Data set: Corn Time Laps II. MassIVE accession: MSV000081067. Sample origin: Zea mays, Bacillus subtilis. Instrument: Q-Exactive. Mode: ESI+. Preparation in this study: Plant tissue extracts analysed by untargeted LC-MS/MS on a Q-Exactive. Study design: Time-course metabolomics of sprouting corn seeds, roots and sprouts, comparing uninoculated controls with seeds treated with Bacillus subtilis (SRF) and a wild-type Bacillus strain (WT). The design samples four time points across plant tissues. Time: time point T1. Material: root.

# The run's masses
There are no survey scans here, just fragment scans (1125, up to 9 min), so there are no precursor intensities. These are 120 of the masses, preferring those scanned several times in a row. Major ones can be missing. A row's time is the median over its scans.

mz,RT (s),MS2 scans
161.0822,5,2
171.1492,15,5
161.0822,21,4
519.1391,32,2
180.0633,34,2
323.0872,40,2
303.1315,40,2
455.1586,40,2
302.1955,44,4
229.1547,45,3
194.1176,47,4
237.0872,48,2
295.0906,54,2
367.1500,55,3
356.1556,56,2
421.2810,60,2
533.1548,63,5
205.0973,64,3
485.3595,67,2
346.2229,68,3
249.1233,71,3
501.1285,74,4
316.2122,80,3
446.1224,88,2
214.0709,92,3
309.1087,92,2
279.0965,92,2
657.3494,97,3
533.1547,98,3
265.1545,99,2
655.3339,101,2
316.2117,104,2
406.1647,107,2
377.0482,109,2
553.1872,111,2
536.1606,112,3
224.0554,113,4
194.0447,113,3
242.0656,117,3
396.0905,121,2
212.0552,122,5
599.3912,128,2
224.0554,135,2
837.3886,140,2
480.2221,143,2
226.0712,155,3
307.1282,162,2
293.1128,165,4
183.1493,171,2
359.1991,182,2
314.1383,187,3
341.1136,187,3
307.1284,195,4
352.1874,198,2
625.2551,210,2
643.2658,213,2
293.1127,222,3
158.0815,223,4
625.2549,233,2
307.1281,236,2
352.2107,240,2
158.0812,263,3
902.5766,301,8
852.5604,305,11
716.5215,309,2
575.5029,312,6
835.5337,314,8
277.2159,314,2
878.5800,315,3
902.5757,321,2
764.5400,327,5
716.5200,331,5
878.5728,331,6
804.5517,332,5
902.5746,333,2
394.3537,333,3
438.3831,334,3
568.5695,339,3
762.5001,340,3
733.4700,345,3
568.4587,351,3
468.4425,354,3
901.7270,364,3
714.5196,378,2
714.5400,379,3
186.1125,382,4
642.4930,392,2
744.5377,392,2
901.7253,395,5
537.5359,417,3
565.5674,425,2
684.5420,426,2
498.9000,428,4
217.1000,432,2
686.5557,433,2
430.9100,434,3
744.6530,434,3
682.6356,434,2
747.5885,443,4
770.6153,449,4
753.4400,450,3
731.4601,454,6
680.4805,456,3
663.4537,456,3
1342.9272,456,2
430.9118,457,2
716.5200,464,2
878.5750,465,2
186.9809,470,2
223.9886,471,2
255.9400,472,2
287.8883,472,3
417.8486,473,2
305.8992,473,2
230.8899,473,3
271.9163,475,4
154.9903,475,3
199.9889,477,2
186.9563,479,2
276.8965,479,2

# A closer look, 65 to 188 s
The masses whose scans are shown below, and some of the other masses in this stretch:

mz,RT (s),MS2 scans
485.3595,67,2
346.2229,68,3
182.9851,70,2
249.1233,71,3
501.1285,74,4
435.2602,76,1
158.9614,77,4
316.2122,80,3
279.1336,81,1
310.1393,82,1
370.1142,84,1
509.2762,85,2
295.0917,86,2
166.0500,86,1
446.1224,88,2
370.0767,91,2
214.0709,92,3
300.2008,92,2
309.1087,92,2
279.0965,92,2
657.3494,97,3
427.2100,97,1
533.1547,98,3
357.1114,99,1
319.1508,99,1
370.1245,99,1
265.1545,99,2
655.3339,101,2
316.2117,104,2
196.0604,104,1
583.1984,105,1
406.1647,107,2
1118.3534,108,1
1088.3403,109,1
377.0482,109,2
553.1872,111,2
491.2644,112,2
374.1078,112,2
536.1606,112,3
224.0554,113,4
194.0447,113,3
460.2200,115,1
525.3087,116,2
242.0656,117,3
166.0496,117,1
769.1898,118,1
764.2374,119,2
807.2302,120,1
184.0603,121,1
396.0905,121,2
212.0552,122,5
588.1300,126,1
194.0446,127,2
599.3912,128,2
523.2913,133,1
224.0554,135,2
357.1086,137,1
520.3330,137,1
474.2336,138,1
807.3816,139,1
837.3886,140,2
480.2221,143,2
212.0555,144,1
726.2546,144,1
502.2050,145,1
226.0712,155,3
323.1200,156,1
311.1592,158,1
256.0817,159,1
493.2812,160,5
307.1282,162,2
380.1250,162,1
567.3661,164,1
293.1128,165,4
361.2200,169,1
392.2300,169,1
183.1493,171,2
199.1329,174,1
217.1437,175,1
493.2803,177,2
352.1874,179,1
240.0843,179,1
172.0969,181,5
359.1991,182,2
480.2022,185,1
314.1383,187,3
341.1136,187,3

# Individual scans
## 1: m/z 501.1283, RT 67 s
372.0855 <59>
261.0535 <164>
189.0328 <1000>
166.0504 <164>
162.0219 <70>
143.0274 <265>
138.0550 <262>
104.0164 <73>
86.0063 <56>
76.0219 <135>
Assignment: Tentative composition C19H25N4O10S+.
Peak assignments: 372.0855 C14H18N3O7S+; 166.0504 C8H8NO3+; 162.0219 C5H8NO3S+; 143.0274 C5H7N2OS+; 138.0550 C7H8NO2+; 104.0164 C3H6NOS+; 86.0063 C3H4NS+; 76.0219 C2H6NS+

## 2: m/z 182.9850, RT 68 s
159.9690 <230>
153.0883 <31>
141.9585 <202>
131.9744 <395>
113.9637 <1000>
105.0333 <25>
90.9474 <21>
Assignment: Likely inorganic or metal-containing ion.

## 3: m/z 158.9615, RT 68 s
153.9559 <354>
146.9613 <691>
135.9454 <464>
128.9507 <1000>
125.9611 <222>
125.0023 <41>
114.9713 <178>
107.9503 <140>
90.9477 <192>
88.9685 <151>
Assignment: Likely salt cluster ion.

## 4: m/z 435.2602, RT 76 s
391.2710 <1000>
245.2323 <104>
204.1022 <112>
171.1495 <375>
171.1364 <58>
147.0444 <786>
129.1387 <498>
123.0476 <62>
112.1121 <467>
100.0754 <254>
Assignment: Likely formula C22H34N4O5 ([M+H]+, ion C22H35N4O5+). Class: Cinnamic acids and derivatives.
Chance of each structure for C22H34N4O5 [M+H]+: 0.09 NCCCN(CCCCNCCCNC(=O)CC(=O)O)C(=O)C=Cc1ccc(O)cc1 (in silico); 0.05 O=C(O)CC(=O)NCCCNCCCCNCCCNC(=O)C=Cc1ccc(O)cc1 (in silico); 0.86 not listed
Peak assignments: 391.2710 C21H35N4O3+ loss of CO2; 204.1022 C12H14NO2+; 171.1495 C9H19N2O+; 147.0444 C9H7O2+; 129.1387 C7H17N2+; 112.1121 C7H14N+; 100.0754 C5H10NO+

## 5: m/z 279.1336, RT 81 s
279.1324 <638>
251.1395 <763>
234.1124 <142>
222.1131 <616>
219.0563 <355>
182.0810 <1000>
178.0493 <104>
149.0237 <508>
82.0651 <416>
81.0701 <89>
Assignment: Tentative composition C14H19N2O4+. May be an in-source fragment.
Peak assignments: 279.1324 C14H19N2O4+ precursor; 251.1395 C13H19N2O3+ loss of CO; 234.1124 C13H16NO3+ loss of CH3NO; 222.1131 C12H16NO3+ loss of C2H3NO; 182.0810 C9H12NO3+ loss of C5H7NO; 178.0493 C9H8NO3+; 149.0237 C8H5O3+; 82.0651 C5H8N+; 81.0701 C6H9+

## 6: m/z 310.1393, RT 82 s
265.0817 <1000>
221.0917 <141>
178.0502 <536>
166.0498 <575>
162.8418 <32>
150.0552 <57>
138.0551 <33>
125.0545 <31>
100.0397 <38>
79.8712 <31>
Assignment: Tentative composition C14H20N3O5+.
Peak assignments: 265.0817 C12H13N2O5+ loss of C2H7N; 221.0917 C11H13N2O3+ loss of C3H7NO2; 178.0502 C9H8NO3+; 166.0498 C8H8NO3+; 150.0552 C8H8NO2+

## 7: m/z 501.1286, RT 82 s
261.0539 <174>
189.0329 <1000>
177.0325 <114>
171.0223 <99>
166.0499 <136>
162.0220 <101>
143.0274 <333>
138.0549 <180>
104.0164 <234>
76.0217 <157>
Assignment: Tentative composition C19H25N4O10S+.
Peak assignments: 177.0325 C5H9N2O3S+; 166.0499 C8H8NO3+; 162.0220 C5H8NO3S+; 143.0274 C5H7N2OS+; 138.0549 C7H8NO2+; 104.0164 C3H6NOS+; 76.0217 C2H6NS+

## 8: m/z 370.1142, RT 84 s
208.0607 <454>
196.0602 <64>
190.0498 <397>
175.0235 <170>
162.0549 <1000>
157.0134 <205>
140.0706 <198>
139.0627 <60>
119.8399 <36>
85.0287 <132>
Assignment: Likely formula C16H19NO9 ([M+H]+, ion C16H20NO9+).
Peak assignments: 208.0607 C10H10NO4+; 196.0602 C9H10NO4+; 190.0498 C10H8NO3+; 175.0235 C6H7O6+; 162.0549 C9H8NO2+; 157.0134 C6H5O5+; 140.0706 C7H10NO2+; 85.0287 C4H5O2+

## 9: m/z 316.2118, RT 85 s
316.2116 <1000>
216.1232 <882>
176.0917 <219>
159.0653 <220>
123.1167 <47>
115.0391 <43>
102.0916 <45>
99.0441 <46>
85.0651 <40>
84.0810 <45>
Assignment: [M+H]+ of C16H29NO5; best candidate, uncertain: COC(=O)CCC(=O)OCCN1C(C)(C)CC(O)CC1(C)C.
Chance of each structure for C16H29NO5 [M+H]+: 0.66 COC(=O)CCC(=O)OCCN1C(C)(C)CC(O)CC1(C)C; 0.06 C=C(CC(=O)OC)OOCCN1C(C)(C)CC(O)CC1(C)C; 0.03 COC(=O)CCC(=O)OCCN1C(C)(C)CCC(O)C1(C)C; 0.25 not listed
Peak assignments: 316.2116 C16H30NO5+ precursor; 216.1232 C10H18NO4+; 176.0917 C7H14NO4+; 159.0653 C7H11O4+; 123.1167 C9H15+; 115.0391 C5H7O3+; 102.0916 C5H12NO+; 99.0441 C5H7O2+; 85.0651 C5H9O+; 84.0810 C5H10N+

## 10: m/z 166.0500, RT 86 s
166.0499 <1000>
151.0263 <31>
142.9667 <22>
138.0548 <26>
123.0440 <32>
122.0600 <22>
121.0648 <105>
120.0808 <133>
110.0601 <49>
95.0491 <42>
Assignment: Likely formula C8H7NO3 ([M+H]+, ion C8H8NO3+).

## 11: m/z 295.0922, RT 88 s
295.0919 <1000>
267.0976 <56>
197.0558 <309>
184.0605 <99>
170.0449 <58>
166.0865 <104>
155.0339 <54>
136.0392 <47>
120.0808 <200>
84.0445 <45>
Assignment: Likely formula C13H14N2O6 ([M+H]+, ion C13H15N2O6+).
Peak assignments: 295.0919 C13H15N2O6+ precursor; 267.0976 C12H15N2O5+ loss of CO; 197.0558 C8H9N2O4+ loss of C5H6O2; 184.0605 C8H10NO4+; 170.0449 C7H8NO4+; 166.0865 C9H12NO2+; 155.0339 C7H7O4+; 136.0392 C7H6NO2+; 120.0808 C8H10N+; 84.0445 C4H6NO+

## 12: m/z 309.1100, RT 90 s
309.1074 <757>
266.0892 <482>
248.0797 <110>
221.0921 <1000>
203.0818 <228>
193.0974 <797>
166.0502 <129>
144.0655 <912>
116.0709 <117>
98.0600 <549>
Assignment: By mass alone: 144.0655 C6H10NO3+, 116.0709 C5H10NO2+, 98.0600 C5H8NO+.

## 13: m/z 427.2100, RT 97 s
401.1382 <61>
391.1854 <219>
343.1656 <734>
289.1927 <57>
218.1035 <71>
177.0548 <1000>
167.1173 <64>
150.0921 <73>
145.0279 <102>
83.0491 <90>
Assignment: Likely formula C20H30N2O8 ([M+H]+, ion C20H31N2O8+).
Chance of each structure for C20H30N2O8 [M+H]+: 0.22 COc1cc(C=CC(=O)NCCCCNCC(=O)C(O)C(O)C(O)CO)ccc1O (in silico); 0.78 not listed
Peak assignments: 391.1854 C20H27N2O6+ loss of 2 H2O; 343.1656 C19H23N2O4+; 177.0548 C10H9O3+; 167.1173 C9H15N2O+; 150.0921 C9H12NO+; 145.0279 C9H5O2+; 83.0491 C5H7O+

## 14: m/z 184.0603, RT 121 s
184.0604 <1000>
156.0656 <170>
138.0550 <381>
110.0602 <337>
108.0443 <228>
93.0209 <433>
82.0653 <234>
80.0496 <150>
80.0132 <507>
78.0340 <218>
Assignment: Likely formula C8H9NO4 ([M+H]+, ion C8H10NO4+). Class: Pyridines and derivatives.
Chance of each structure for C8H9NO4 [M+H]+: 0.11 3,6-dimethoxypyridine-2-carboxylic acid, COc1ccc(OC)c(C(=O)O)n1; 0.89 not listed
Peak assignments: 184.0604 C8H10NO4+ precursor; 156.0656 C7H10NO3+ loss of CO; 138.0550 C7H8NO2+ loss of CH2O2; 110.0602 C6H8NO+ loss of C2H2O3; 108.0443 C6H6NO+ loss of C2H4O3; 93.0209 C5H3NO+•; 82.0653 C5H8N+; 80.0496 C5H6N+; 80.0132 C4H2NO+; 78.0340 C5H4N+

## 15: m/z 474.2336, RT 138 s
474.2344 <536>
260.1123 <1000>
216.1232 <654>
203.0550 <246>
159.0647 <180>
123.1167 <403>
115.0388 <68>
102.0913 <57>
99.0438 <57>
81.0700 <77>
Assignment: Tentative composition C22H36NO10+.
Peak assignments: 474.2344 C22H36NO10+ precursor; 260.1123 C11H18NO6+; 216.1232 C10H18NO4+; 203.0550 C8H11O6+; 159.0647 C7H11O4+; 123.1167 C9H15+; 115.0388 C5H7O3+; 102.0913 C5H12NO+; 99.0438 C5H7O2+; 81.0700 C6H9+

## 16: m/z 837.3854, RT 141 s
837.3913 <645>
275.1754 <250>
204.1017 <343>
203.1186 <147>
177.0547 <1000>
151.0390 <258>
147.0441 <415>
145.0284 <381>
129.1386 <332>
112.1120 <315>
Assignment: By mass alone: 129.1386 C7H17N2+, 112.1120 C7H14N+.

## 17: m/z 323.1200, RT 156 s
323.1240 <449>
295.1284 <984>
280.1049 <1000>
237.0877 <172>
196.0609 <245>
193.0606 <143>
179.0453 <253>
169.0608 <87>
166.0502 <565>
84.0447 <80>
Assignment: By mass alone: 169.0608 C7H9N2O3+, 84.0447 C4H6NO+.

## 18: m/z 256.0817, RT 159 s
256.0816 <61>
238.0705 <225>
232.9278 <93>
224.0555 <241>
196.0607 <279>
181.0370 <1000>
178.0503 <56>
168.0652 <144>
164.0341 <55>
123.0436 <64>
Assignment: Likely formula C11H13NO6 ([M+H]+, ion C11H14NO6+). Class: Carboxylic acids and derivatives.
Peak assignments: 256.0816 C11H14NO6+ precursor; 238.0705 C11H12NO5+ loss of H2O; 224.0555 C10H10NO5+ loss of CH4O; 196.0607 C9H10NO4+ loss of C2H4O2; 181.0370 C8H7NO4+•; 178.0503 C9H8NO3+ loss of C2H6O3; 168.0652 C8H10NO3+ loss of C3H4O3; 164.0341 C8H6NO3+ loss of C3H8O3; 123.0436 C7H7O2+

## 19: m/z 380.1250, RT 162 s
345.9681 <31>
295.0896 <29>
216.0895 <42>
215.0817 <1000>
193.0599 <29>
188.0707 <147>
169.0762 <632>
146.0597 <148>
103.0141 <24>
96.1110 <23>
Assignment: Formula candidates: C20H18N3O5+, score 0.25.

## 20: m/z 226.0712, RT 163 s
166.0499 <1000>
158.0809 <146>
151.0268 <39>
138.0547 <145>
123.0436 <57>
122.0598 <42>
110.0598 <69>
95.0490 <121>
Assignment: [M+H]+ of C10H11NO5; best candidate, uncertain: HDMBOA, COc1ccc2c(c1)OC(O)C(=O)N2OC.
Chance of each structure for C10H11NO5 [M+H]+: 0.65 HDMBOA, COc1ccc2c(c1)OC(O)C(=O)N2OC; 0.03 COC(=O)C(=O)Nc1cc(OC)ccc1O (in silico); 0.32 not listed
Peak assignments: 166.0499 C8H8NO3+ loss of C2H4O2; 138.0547 C7H8NO2+ loss of C3H4O3; 123.0436 C7H7O2+; 122.0598 C7H8NO+; 110.0598 C6H8NO+; 95.0490 C6H7O+

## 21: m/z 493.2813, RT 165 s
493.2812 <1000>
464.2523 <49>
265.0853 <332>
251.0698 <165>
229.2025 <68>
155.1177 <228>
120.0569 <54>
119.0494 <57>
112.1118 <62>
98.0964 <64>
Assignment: [M+H]+ of C28H36N4O4; a weak lead is O=C1C2c3cc(ccc3OC2c2ccc(O)cc2)C2CC(O)=NCCCN1CCCCNCCCN2 or something close to it.
Chance of each structure for C28H36N4O4 [M+H]+: 0.35 O=C1C2c3cc(ccc3OC2c2ccc(O)cc2)C2CC(O)=NCCCN1CCCCNCCCN2; 0.12 O=C1CC2NCCCNCCCCN(CCCN1)C(=O)C=Cc1ccc(O)c(c1)Oc1ccc2cc1; 0.11 O=C1CC2NCCCNCCCCN(CCCN1)C(=O)C1c3c(cccc32)OC1c1ccc(O)cc1; 0.06 O=C1CC2NCCCCNCCCN(CCCN1)C(=O)C1c3cc2ccc3OC1c1ccc(O)cc1; 0.36 not listed
Peak assignments: 493.2812 C28H37N4O4+ precursor; 464.2523 C27H34N3O4+ loss of CH3N; 265.0853 C17H13O3+; 251.0698 C16H11O3+; 229.2025 C11H25N4O+; 155.1177 C8H15N2O+; 120.0569 C8H8O+•; 119.0494 C8H7O+; 112.1118 C7H14N+; 98.0964 C6H12N+

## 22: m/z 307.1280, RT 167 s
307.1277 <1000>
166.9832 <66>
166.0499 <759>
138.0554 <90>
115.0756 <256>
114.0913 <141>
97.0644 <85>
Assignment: Formula candidates: C15H19N2O5+, score 0.36. By mass alone: 138.0554 C7H8NO2+, 115.0756 C6H11O2+, 114.0913 C6H12NO+.

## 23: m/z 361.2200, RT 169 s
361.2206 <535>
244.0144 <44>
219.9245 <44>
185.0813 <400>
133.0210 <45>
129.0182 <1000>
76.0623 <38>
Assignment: [M+H]+ of C18H32O7; best candidate, uncertain: Tributyl citrate, CCCCOC(=O)CC(O)(CC(=O)OCCCC)C(=O)OCCCC. This scan alone may not settle the call.
Chance of each structure for C18H32O7 [M+H]+: 0.52 Tributyl citrate, CCCCOC(=O)CC(O)(CC(=O)OCCCC)C(=O)OCCCC; 0.06 tris(2-methylpropyl) 2-hydroxypropane-1,2,3-tricarboxylate, CC(C)COC(=O)CC(O)(CC(=O)OCC(C)C)C(=O)OCC(C)C; 0.05 CCCCOC(=O)CC(O)(CC(=O)OCC(C)C)C(=O)OCCCC; 0.37 not listed
Peak assignments: 361.2206 C18H33O7+ precursor; 185.0813 C9H13O4+; 129.0182 C5H5O4+

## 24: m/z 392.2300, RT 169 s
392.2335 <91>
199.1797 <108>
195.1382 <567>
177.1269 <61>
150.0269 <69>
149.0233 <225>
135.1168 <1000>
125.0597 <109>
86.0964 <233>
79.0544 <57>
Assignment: Composition C18H34NO8+; not identified further. Class: Fatty Acyls.
Peak assignments: 195.1382 C12H19O2+; 177.1269 C12H17O+; 149.0233 C8H5O3+; 135.1168 C10H15+; 125.0597 C7H9O2+; 79.0544 C6H7+

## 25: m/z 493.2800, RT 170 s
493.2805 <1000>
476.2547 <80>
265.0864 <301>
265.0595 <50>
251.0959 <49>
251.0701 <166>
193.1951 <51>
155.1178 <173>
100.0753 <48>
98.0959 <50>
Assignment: [M+H]+ of C28H36N4O4; a weak lead is O=C1C2c3cc(ccc3OC2c2ccc(O)cc2)C2CC(O)=NCCCN1CCCCNCCCN2 or something close to it.
Chance of each structure for C28H36N4O4 [M+H]+: 0.34 O=C1C2c3cc(ccc3OC2c2ccc(O)cc2)C2CC(O)=NCCCN1CCCCNCCCN2; 0.12 O=C1CC2NCCCNCCCCN(CCCN1)C(=O)C=Cc1ccc(O)c(c1)Oc1ccc2cc1; 0.11 O=C1CC2NCCCNCCCCN(CCCN1)C(=O)C1c3c(cccc32)OC1c1ccc(O)cc1; 0.06 O=C1CC2NCCCCNCCCN(CCCN1)C(=O)C1c3cc2ccc3OC1c1ccc(O)cc1; 0.37 not listed
Peak assignments: 493.2805 C28H37N4O4+ precursor; 476.2547 C28H34N3O4+ loss of NH3; 265.0864 C17H13O3+; 265.0595 C15H9N2O3+; 251.0701 C16H11O3+; 193.1951 C14H25+; 155.1178 C8H15N2O+; 100.0753 C5H10NO+; 98.0959 C6H12N+

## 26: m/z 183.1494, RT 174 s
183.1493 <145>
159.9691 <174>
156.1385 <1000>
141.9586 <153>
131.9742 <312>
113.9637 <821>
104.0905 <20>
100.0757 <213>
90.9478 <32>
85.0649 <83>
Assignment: Composition C10H19N2O+; not identified further. This scan alone may not settle the call. Much of the strong signal is not assigned to this ion.

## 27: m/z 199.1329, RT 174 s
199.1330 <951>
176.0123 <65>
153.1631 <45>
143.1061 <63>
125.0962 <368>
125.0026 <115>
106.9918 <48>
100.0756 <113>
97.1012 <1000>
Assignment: Likely formula C11H18O3 ([M+H]+, ion C11H19O3+).
Peak assignments: 199.1330 C11H19O3+ precursor; 143.1061 C8H15O2+ loss of C3H4O; 125.0962 C8H13O+ loss of C3H6O2; 97.1012 C7H13+

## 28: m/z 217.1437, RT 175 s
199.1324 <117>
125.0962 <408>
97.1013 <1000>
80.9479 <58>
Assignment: Likely formula C11H20O4 ([M+H]+, ion C11H21O4+).
Peak assignments: 199.1324 C11H19O3+ loss of H2O; 125.0962 C8H13O+ loss of C3H8O3; 97.1013 C7H13+

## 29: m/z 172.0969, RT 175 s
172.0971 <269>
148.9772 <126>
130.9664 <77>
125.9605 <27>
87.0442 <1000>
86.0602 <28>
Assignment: Tentative composition C8H14NO3+. This scan alone may not settle the call.
Peak assignments: 172.0971 C8H14NO3+ precursor; 87.0442 C4H7O2+ loss of C4H7NO

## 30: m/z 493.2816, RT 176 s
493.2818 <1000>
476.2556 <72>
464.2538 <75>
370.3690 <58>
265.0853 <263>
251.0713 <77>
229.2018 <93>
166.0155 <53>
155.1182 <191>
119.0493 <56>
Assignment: [M+H]+ of C28H36N4O4; a weak lead is O=C1C2c3cc(ccc3OC2c2ccc(O)cc2)C2CC(O)=NCCCN1CCCCNCCCN2 or something close to it.
Chance of each structure for C28H36N4O4 [M+H]+: 0.34 O=C1C2c3cc(ccc3OC2c2ccc(O)cc2)C2CC(O)=NCCCN1CCCCNCCCN2; 0.12 O=C1CC2NCCCNCCCCN(CCCN1)C(=O)C=Cc1ccc(O)c(c1)Oc1ccc2cc1; 0.11 O=C1CC2NCCCNCCCCN(CCCN1)C(=O)C1c3c(cccc32)OC1c1ccc(O)cc1; 0.06 O=C1CC2NCCCCNCCCN(CCCN1)C(=O)C1c3cc2ccc3OC1c1ccc(O)cc1; 0.37 not listed
Peak assignments: 493.2818 C28H37N4O4+ precursor; 476.2556 C28H34N3O4+ loss of NH3; 464.2538 C27H34N3O4+ loss of CH3N; 265.0853 C17H13O3+; 251.0713 C16H11O3+; 229.2018 C11H25N4O+; 155.1182 C8H15N2O+; 119.0493 C8H7O+

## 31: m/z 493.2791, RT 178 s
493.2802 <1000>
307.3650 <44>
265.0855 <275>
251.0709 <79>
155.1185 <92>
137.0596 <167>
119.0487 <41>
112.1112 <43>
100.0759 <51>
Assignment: [M+H]+ of C28H36N4O4; a weak lead is O=C1C2c3cc(ccc3OC2c2ccc(O)cc2)C2CC(O)=NCCCN1CCCCNCCCN2 or something close to it. This scan alone may not settle the call.
Chance of each structure for C28H36N4O4 [M+H]+: 0.30 O=C1C2c3cc(ccc3OC2c2ccc(O)cc2)C2CC(O)=NCCCN1CCCCNCCCN2; 0.07 O=C1CC2NCCCCNCCCN(CCCN1)C(=O)C1c3cc2ccc3OC1c1ccc(O)cc1; 0.06 O=C1CC2NCCCNCCCCN(CCCN1)C(=O)C=Cc1ccc(O)c(c1)Oc1ccc2cc1; 0.05 O=C1CC2NCCCNCCCCN(CCCN1)C(=O)C1c3c(cccc32)OC1c1ccc(O)cc1; 0.52 not listed
Peak assignments: 493.2802 C28H37N4O4+ precursor; 265.0855 C17H13O3+; 251.0709 C16H11O3+; 155.1185 C8H15N2O+; 137.0596 C8H9O2+; 119.0487 C8H7O+; 112.1112 C7H14N+; 100.0759 C5H10NO+

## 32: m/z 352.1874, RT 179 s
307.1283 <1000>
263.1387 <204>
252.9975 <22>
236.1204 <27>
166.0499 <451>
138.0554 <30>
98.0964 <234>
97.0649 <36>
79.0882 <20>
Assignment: Tentative composition C20H27NNaO3+. This ion alone may not settle the call.

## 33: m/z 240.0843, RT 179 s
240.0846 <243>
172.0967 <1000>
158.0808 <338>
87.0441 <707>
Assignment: Tentative composition C9H15NNaO5+. This ion alone may not settle the call.
Peak assignments: 240.0846 C9H15NNaO5+ precursor; 172.0967 C8H14NO3+ loss of CHNaO2; 158.0808 C7H12NO3+ loss of C2H3NaO2; 87.0441 C4H7O2+

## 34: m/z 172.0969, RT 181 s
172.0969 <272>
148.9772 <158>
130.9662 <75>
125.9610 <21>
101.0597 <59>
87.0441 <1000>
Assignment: Tentative composition C8H14NO3+. This scan alone may not settle the call.
Peak assignments: 172.0969 C8H14NO3+ precursor; 101.0597 C5H9O2+ loss of C3H5NO; 87.0441 C4H7O2+ loss of C4H7NO

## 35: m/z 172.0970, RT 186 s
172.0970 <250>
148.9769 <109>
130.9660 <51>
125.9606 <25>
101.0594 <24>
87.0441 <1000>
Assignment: Tentative composition C8H14NO3+. This scan alone may not settle the call.
Peak assignments: 172.0970 C8H14NO3+ precursor; 87.0441 C4H7O2+ loss of C4H7NO

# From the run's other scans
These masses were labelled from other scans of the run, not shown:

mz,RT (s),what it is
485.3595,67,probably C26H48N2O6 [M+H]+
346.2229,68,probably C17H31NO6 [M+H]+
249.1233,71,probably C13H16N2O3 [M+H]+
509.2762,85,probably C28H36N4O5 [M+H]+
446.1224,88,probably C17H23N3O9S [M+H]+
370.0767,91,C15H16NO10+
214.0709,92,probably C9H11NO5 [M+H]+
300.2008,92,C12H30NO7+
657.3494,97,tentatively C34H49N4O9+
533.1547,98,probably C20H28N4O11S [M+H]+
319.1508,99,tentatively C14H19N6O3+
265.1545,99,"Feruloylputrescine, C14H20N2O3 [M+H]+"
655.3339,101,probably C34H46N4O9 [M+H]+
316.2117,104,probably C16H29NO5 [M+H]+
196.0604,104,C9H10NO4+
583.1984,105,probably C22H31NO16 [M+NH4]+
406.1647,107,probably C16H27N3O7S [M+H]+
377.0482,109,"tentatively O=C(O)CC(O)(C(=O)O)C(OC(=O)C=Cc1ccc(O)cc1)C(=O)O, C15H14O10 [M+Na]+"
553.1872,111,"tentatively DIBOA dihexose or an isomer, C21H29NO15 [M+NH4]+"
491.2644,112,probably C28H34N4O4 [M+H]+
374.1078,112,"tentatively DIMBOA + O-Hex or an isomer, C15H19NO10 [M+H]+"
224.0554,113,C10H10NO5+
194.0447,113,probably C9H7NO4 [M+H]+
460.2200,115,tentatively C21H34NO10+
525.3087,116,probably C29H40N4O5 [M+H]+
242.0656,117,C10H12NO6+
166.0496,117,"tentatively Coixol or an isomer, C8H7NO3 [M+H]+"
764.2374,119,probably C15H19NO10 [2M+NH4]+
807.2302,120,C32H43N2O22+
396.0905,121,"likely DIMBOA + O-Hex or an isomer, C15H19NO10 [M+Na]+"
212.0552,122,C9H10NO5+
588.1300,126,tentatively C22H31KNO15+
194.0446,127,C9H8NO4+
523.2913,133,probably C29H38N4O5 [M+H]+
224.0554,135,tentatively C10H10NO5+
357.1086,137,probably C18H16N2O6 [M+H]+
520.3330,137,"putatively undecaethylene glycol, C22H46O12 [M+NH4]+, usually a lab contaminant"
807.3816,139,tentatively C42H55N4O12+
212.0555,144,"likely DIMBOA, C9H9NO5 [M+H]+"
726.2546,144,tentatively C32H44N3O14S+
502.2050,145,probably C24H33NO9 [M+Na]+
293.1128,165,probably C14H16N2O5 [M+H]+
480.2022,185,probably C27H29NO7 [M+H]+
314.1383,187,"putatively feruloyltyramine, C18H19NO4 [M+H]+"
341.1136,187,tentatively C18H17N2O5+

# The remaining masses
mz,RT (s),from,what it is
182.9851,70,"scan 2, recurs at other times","probably an inorganic or metal-containing ion (perhaps background, or a peak's tail)"
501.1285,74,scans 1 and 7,tentatively C19H25N4O10S+
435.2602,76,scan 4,probably C22H34N4O5 [M+H]+
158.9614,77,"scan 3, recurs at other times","probably a salt cluster ion (perhaps background, or a peak's tail)"
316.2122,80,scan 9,"tentatively COC(=O)CCC(=O)OCCN1C(C)(C)CC(O)CC1(C)C, C16H29NO5 [M+H]+, usually a lab contaminant"
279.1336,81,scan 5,tentatively C14H19N2O4+
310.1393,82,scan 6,tentatively C14H20N3O5+
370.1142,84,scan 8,probably C16H19NO9 [M+H]+
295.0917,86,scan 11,probably C13H14N2O6 [M+H]+
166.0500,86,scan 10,probably C8H7NO3 [M+H]+
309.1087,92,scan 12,unknown
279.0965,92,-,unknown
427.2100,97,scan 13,probably C20H30N2O8 [M+H]+
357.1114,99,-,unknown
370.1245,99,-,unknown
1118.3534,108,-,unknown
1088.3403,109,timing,probably [2M+NH4]+ of the molecule that gives 553.1872 (tentatively DIBOA dihexose or an isomer)
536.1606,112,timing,probably [M+H]+ of the molecule that gives 553.1872 (tentatively DIBOA dihexose or an isomer)
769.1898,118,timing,probably [2M+Na]+ of the molecule that gives 396.0905 (likely DIMBOA + O-Hex or an isomer)
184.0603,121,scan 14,probably C8H9NO4 [M+H]+
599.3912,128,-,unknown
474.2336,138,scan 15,tentatively C22H36NO10+
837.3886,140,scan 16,unknown
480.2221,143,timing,probably [M+H]+ of the molecule that gives 502.2050 (C24H33NO9)
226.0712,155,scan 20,"tentatively HDMBOA, C10H11NO5 [M+H]+"
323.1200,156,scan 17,unknown
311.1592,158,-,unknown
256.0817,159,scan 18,probably C11H13NO6 [M+H]+
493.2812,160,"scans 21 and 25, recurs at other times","tentatively O=C1C2c3cc(ccc3OC2c2ccc(O)cc2)C2CC(O)=NCCCN1CCCCNCCCN2 or an isomer, C28H36N4O4 [M+H]+ (perhaps background, or a peak's tail)"
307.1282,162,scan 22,unknown
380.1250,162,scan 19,unknown
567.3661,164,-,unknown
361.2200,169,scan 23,"tentatively Tributyl citrate, C18H32O7 [M+H]+, usually a lab contaminant"
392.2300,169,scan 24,C18H34NO8+
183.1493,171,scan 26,probably C10H19N2O+ (the spectrum may be mixed)
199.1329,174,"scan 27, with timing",probably [M+H-H2O]+ of the molecule that gives 217.1437 (C11H20O4)
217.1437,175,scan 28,probably C11H20O4 [M+H]+
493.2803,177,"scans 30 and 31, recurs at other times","tentatively O=C1C2c3cc(ccc3OC2c2ccc(O)cc2)C2CC(O)=NCCCN1CCCCNCCCN2 or an isomer, C28H36N4O4 [M+H]+ (perhaps background, or a peak's tail)"
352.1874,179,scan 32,tentatively C20H27NNaO3+
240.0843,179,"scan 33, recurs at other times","tentatively C9H15NNaO5+ (perhaps background, or a peak's tail)"
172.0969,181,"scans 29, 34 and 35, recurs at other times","tentatively C8H14NO3+ (perhaps background, or a peak's tail)"
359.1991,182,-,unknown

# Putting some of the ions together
- At 111 s, 3 masses probably come from one molecule, tentatively DIBOA dihexose or an isomer (C21H29NO15): 553.1872 [M+NH4]+, 536.1606 [M+H]+ and 1088.3403 [2M+NH4]+.
- At 121 s, 2 masses probably come from one molecule, likely DIMBOA + O-Hex or an isomer (C15H19NO10): 396.0905 [M+Na]+ and 769.1898 [2M+Na]+.
- At 145 s, 2 masses probably come from one molecule, C24H33NO9: 502.2050 [M+Na]+ and 480.2221 [M+H]+.
- At 175 s, 2 masses probably come from one molecule, C11H20O4: 217.1437 [M+H]+ and 199.1329 [M+H-H2O]+.